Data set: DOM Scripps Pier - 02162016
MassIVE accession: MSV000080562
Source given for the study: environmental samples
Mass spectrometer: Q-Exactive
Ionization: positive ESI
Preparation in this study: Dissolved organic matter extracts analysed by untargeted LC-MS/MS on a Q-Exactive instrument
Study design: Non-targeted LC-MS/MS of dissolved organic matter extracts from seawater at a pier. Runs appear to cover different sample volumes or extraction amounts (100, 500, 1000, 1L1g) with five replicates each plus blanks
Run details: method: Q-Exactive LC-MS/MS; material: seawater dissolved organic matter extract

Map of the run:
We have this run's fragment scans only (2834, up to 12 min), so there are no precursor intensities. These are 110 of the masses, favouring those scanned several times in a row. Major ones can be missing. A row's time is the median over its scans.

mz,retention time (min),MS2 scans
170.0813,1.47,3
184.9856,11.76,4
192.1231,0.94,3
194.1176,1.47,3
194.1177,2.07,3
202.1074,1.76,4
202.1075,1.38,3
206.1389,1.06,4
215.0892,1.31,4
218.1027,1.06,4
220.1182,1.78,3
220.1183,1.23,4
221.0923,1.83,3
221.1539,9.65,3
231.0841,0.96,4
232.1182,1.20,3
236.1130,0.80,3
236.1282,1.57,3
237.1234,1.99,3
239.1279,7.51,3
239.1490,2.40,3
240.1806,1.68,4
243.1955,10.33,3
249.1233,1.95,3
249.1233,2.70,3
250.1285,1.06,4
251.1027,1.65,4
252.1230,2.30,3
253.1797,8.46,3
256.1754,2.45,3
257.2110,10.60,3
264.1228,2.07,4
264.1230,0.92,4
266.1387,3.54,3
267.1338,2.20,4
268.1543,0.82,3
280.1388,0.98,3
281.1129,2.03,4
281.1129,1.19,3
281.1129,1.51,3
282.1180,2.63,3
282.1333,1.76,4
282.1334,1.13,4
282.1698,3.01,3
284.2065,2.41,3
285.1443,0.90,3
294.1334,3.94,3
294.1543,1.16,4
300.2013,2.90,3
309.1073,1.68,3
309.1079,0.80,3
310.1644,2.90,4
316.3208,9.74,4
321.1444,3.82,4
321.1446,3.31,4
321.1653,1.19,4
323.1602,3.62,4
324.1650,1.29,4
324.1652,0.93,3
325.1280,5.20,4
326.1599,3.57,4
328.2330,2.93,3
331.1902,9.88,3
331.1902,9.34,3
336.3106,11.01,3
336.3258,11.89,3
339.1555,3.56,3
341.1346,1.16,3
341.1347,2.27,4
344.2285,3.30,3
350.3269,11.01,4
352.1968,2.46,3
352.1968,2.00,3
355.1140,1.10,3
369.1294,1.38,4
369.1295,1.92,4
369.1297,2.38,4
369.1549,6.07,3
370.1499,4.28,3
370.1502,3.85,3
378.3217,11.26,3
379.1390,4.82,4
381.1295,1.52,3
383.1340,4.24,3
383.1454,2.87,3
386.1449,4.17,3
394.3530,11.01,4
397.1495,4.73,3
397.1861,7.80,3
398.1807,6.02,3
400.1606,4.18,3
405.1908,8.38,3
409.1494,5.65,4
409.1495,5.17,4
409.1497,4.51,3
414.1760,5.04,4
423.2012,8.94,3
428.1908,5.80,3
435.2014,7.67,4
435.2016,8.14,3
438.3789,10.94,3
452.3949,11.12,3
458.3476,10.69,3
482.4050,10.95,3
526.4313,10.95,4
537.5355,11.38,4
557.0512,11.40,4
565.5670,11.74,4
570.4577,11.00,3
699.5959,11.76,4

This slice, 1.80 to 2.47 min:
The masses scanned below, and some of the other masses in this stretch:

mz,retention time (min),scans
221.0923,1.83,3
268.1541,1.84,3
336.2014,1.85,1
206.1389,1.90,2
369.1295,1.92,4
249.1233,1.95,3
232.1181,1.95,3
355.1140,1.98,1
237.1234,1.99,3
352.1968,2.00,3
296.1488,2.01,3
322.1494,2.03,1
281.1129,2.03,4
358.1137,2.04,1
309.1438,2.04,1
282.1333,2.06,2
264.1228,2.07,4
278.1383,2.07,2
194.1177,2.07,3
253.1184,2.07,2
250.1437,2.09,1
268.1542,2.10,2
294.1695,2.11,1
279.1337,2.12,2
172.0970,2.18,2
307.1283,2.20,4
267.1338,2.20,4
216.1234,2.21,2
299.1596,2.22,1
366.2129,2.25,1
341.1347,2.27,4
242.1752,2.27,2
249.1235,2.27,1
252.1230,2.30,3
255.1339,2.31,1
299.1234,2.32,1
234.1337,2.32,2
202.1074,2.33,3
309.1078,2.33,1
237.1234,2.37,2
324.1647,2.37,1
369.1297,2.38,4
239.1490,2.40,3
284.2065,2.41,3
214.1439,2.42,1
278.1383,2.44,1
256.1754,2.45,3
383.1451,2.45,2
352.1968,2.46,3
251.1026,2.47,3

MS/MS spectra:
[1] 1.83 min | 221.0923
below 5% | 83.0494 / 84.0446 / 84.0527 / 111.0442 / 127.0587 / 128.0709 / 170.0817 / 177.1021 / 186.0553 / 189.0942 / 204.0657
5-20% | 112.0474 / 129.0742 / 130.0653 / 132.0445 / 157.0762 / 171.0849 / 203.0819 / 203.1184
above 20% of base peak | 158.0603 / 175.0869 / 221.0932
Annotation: Mass differences fit H2O to 203.0819, CH2O2 to 175.0869. Peaks explained: 203.0819 C11H11N2O2+, 175.0869 C10H11N2O+, 158.0603 C10H8NO+. Tentatively Oxindolylalanine, NC(CC1C(=O)Nc2ccccc21)C(=O)O or a related isomer (C11H12N2O3, [M+H]+). Confidence 0.51.
Structure candidates for C11H12N2O3 [M+H]+, most likely first: Oxindolylalanine, NC(CC1C(=O)Nc2ccccc21)C(=O)O: 0.35 | not listed: 0.65

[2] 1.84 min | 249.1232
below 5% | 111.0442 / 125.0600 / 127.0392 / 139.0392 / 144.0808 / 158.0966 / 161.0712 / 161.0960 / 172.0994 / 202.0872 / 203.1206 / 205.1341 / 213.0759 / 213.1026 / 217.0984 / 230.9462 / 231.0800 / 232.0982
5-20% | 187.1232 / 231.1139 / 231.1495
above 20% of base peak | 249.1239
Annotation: Mass differences fit H2O to 231.1139, 2 H2O to 213.1026, CO2 to 205.1341. Assigned product ions: 231.1139 C13H15N2O2+, 187.1232 C12H15N2+, 158.0966 C11H12N+. C13H17N2O3+; most likely C13H16N2O3 as [M+H]+. No structure assigned. Confidence 0.87.

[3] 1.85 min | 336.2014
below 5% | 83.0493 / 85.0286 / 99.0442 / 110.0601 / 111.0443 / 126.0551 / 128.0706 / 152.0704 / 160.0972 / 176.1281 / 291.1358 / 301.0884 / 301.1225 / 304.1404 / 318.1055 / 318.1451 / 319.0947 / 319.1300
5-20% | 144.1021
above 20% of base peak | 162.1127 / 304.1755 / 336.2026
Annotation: Mass differences fit CH4O to 304.1755. Assigned product ions: 304.1755 C14H26NO6+, 162.1127 C7H16NO3+, 144.1021 C7H14NO2+, 99.0442 C5H7O2+. C15H30NO7+; most likely C15H29NO7 as [M+H]+. No structure assigned. Confidence 0.73.

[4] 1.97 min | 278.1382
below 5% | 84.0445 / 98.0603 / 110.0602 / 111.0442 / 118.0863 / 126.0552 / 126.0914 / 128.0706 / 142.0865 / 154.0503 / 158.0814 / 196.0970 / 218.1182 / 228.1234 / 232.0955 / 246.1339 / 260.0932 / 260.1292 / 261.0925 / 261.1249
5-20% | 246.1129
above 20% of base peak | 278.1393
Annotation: Assigned product ions: 260.1292 C15H18NO3+, 246.1129 C14H16NO3+, 158.0814 C7H12NO3+, 126.0552 C6H8NO2+. The ion is C15H20NO4+. Confidence 1.00.

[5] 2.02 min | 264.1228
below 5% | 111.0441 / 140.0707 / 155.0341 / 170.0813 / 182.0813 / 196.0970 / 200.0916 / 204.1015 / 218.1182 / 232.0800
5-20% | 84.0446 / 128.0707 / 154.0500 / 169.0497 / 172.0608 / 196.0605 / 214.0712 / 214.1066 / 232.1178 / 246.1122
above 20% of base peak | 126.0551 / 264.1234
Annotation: Peaks explained: 246.1122 C14H16NO3+, 196.0605 C9H10NO4+, 172.0608 C7H10NO4+, 154.0500 C7H8NO3+, 126.0551 C6H8NO2+, 84.0446 C4H6NO+. The ion is C14H18NO4+. Confidence 1.00.

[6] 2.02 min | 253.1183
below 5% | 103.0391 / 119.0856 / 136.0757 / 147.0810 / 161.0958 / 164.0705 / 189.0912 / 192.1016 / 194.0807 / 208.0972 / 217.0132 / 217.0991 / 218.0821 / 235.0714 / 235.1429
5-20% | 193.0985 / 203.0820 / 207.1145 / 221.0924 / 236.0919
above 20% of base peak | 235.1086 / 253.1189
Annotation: Fragments: 235.1086 C12H15N2O3+, 221.0924 C11H13N2O3+. The ion is C12H17N2O4+. Confidence 0.98.

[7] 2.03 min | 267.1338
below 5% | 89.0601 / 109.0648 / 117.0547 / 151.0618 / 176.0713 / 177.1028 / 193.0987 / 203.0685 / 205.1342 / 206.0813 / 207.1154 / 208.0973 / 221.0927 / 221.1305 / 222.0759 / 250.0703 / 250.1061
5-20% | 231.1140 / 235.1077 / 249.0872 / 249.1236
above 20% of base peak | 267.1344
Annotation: Fragment formulas: 249.1236 C13H17N2O3+, 235.1077 C12H15N2O3+, 231.1140 C13H15N2O2+. The ion is C13H19N2O4+. Confidence 0.97.

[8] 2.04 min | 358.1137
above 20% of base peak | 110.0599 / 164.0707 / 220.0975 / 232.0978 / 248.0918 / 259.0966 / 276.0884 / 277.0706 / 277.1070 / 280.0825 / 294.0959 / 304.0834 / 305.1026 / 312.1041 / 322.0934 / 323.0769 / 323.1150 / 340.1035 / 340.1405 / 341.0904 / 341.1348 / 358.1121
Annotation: Mass differences fit H2O to 340.1035, H2O + NH3 to 323.0769, 2 H2O to 322.0934, 3 H2O to 304.0834. Fragment formulas: 340.1035 C15H18NO8+, 323.0769 C15H15O8+, 322.0934 C15H16NO7+, 280.0825 C13H14NO6+. Ion formula probably C15H20NO9+. Confidence 0.88.

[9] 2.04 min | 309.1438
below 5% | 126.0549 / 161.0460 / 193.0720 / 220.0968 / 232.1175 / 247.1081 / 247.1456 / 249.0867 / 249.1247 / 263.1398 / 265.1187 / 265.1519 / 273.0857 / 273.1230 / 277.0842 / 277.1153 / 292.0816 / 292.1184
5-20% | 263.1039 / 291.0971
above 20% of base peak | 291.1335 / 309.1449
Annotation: Assigned ions: 292.1184 C15H18NO5+, 291.1335 C15H19N2O4+, 126.0549 C6H8NO2+. The ion is C15H21N2O5+. Confidence 0.99.

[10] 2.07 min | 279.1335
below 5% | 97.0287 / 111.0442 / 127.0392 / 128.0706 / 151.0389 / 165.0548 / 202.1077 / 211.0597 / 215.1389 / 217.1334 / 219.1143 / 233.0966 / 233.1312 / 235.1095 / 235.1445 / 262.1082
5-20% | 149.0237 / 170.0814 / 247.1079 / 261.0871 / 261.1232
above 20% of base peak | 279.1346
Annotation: Assigned product ions: 261.1232 C14H17N2O3+, 247.1079 C13H15N2O3+, 170.0814 C8H12NO3+, 149.0237 C8H5O3+. The ion is C14H19N2O4+. Confidence 0.91.

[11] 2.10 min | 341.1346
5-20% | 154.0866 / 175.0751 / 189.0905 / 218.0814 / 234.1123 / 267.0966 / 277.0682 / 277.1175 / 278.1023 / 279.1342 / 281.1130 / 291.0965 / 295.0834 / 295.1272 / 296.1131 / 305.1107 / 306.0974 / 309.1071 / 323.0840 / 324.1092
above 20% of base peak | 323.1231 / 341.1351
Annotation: Assigned product ions: 324.1092 C15H18NO7+, 323.1231 C15H19N2O6+. The ion is C15H21N2O7+. Confidence 0.95.

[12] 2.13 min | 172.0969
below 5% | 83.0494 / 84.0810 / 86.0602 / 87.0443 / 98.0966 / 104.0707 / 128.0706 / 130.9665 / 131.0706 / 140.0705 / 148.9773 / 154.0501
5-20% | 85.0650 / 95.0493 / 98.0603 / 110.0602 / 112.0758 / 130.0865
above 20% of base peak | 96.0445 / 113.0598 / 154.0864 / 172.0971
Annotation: Assigned ions: 154.0864 C8H12NO2+, 113.0598 C6H9O2+, 112.0758 C6H10NO+, 96.0445 C5H6NO+. The ion is C8H14NO3+. Confidence 0.99.

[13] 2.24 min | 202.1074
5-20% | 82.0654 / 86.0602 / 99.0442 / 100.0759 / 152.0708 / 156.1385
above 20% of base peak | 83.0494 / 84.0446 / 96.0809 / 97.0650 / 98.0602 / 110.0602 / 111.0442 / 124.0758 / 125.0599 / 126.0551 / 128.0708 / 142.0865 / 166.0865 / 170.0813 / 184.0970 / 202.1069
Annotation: Assigned ions: 170.0813 C8H12NO3+, 142.0865 C7H12NO2+, 128.0708 C6H10NO2+, 125.0599 C7H9O2+, 124.0758 C7H10NO+, 111.0442 C6H7O2+. The ion is C9H16NO4+. Possibly formed in the source. Confidence 1.00.

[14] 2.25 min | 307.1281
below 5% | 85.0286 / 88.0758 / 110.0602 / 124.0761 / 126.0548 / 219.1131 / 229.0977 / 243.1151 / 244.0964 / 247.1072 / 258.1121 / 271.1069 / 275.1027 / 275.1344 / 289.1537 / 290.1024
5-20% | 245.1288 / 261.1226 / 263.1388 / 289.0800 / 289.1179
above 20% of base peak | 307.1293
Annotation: Peaks explained: 290.1024 C15H16NO5+, 289.1179 C15H17N2O4+, 275.1027 C14H15N2O4+, 263.1388 C14H19N2O3+, 245.1288 C14H17N2O2+, 124.0761 C7H10NO+. The ion is C15H19N2O5+. Confidence 1.00.

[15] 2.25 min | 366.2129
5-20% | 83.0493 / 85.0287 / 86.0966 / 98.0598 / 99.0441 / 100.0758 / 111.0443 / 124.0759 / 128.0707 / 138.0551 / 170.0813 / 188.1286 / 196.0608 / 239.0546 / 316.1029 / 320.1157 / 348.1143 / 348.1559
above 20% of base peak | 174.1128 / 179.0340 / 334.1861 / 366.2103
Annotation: Mass differences fit CH4O to 334.1861. Low-mass fragments fit 174.1128 C8H16NO3+, 124.0759 C7H10NO+, 100.0758 C5H10NO+, 86.0966 C5H12N+, 83.0493 C5H7O+. No confident formula. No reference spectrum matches.

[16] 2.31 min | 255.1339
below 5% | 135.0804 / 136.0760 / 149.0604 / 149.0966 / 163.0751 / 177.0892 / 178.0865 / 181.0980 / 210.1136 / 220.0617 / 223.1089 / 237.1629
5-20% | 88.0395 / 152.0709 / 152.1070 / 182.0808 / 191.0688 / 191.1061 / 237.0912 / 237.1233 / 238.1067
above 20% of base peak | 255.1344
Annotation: Mass differences fit NH3 to 238.1067, H2O to 237.1233, CH4O to 223.1089, CH3NO to 210.1136. Assigned ions: 237.1233 C12H17N2O3+, 152.1070 C9H14NO+, 152.0709 C8H10NO2+, 88.0395 C3H6NO2+. Ion formula probably C12H19N2O4+. Confidence 0.54.

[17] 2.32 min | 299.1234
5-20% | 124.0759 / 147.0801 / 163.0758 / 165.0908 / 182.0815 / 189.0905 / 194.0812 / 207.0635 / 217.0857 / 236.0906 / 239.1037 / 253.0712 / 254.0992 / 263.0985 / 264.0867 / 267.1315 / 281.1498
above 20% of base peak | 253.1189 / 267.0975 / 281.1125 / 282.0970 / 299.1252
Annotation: Mass differences fit NH3 to 282.0970, H2O to 281.1125, CH4O to 267.0975, CH2O2 to 253.1189. Ion formula probably C13H19N2O6+. A better scan would help confirm this. Confidence 0.70.

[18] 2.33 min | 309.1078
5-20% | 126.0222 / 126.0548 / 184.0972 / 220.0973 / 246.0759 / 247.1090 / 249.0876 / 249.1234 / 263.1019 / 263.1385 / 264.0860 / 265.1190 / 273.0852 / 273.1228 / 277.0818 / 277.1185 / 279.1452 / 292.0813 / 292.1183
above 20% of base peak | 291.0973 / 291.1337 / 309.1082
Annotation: Mass differences fit NH3 to 292.0813, H2O to 291.0973, CH4O to 277.0818, CH2O2 to 263.1019. C14H17N2O6+; most likely C14H16N2O6 as [M+H]+. No structure assigned. A better scan would help confirm this. Confidence 0.81.

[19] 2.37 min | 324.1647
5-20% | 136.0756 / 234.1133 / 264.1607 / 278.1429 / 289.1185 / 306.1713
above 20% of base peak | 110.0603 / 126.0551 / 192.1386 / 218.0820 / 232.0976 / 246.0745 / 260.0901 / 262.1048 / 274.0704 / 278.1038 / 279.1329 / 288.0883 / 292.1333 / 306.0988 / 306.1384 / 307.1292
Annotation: Low-mass fragments fit 136.0756 C8H10NO+, 126.0551 C6H8NO2+, 110.0603 C6H8NO+. No confident formula. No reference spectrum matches.

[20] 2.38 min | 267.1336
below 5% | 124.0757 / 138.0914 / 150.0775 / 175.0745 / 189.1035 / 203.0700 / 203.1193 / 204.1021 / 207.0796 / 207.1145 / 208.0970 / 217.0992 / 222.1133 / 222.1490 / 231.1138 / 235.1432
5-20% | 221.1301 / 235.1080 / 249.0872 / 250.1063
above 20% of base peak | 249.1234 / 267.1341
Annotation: Fragment formulas: 249.1234 C13H17N2O3+, 235.1080 C12H15N2O3+, 231.1138 C13H15N2O2+, 124.0757 C7H10NO+. The ion is C13H19N2O4+. Confidence 0.95.

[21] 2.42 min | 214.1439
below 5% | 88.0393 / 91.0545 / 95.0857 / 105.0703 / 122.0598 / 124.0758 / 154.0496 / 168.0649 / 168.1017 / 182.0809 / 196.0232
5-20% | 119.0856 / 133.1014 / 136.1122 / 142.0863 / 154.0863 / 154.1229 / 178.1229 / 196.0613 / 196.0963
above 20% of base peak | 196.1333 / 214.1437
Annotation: Fragment formulas: 196.1333 C11H18NO2+, 136.1122 C9H14N+, 119.0856 C9H11+. The ion is C11H20NO3+. Confidence 1.00.

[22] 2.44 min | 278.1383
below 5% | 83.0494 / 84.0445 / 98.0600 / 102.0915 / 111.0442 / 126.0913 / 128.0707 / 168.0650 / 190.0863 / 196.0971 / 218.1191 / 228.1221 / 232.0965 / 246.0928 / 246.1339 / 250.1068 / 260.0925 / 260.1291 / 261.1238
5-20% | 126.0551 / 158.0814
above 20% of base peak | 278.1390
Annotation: Peaks explained: 196.0971 C10H14NO3+, 158.0814 C7H12NO3+, 126.0551 C6H8NO2+, 102.0915 C5H12NO+. The ion is C15H20NO4+. Confidence 1.00.

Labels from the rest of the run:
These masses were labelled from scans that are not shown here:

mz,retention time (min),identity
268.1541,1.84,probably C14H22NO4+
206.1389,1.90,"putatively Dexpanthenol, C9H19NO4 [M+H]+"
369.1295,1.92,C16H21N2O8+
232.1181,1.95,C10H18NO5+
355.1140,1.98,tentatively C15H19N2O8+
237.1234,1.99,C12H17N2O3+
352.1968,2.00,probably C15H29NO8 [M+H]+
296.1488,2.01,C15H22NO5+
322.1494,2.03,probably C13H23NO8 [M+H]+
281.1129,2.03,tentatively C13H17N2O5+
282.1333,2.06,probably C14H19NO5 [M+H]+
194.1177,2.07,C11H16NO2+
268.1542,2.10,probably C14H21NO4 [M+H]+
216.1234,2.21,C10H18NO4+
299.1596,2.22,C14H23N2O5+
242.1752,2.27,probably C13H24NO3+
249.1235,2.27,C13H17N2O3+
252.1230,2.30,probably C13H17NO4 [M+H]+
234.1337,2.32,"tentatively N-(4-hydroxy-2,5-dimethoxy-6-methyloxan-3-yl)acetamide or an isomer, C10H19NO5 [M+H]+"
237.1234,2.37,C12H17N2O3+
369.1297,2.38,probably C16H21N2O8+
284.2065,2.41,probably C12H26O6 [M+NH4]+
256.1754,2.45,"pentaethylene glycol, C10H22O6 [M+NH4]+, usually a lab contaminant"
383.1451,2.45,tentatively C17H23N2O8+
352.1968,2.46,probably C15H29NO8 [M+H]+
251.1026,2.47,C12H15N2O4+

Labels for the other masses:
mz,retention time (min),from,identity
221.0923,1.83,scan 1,"tentatively Oxindolylalanine or an isomer, C11H12N2O3 [M+H]+"
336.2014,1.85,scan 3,probably C15H29NO7 [M+H]+
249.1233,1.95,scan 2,probably C13H16N2O3 [M+H]+
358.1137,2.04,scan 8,tentatively C15H20NO9+
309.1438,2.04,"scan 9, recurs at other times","C15H21N2O5+ (perhaps background, or a peak's tail)"
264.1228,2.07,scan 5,C14H18NO4+
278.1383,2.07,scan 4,C15H20NO4+
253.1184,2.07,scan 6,C12H17N2O4+
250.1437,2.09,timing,probably [M+H-H2O]+ of the molecule that gives 268.1542 (C14H21NO4)
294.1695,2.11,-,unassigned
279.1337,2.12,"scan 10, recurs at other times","C14H19N2O4+ (perhaps background, or a peak's tail)"
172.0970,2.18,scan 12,C8H14NO3+
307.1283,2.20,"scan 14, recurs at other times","C15H19N2O5+ (perhaps background, or a peak's tail)"
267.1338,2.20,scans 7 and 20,C13H19N2O4+
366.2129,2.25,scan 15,unassigned
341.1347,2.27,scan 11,C15H21N2O7+
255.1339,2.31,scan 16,tentatively C12H19N2O4+
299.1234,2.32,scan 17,tentatively C13H19N2O6+
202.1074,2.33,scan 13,C9H16NO4+
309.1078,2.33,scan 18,probably C14H16N2O6 [M+H]+
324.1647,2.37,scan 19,unassigned
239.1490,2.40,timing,"probably [M+H]+ of the molecule that gives 256.1754 (pentaethylene glycol), usually a lab contaminant"
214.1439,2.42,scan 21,C11H20NO3+
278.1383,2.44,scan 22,C15H20NO4+

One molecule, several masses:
- At 2.10 min, 2 masses probably come from one molecule, C14H21NO4: 268.1542 [M+H]+ and 250.1437 [M+H-H2O]+.
- At 2.45 min, 2 masses probably come from one molecule, pentaethylene glycol (C10H22O6), usually a lab contaminant: 256.1754 [M+NH4]+ and 239.1490 [M+H]+.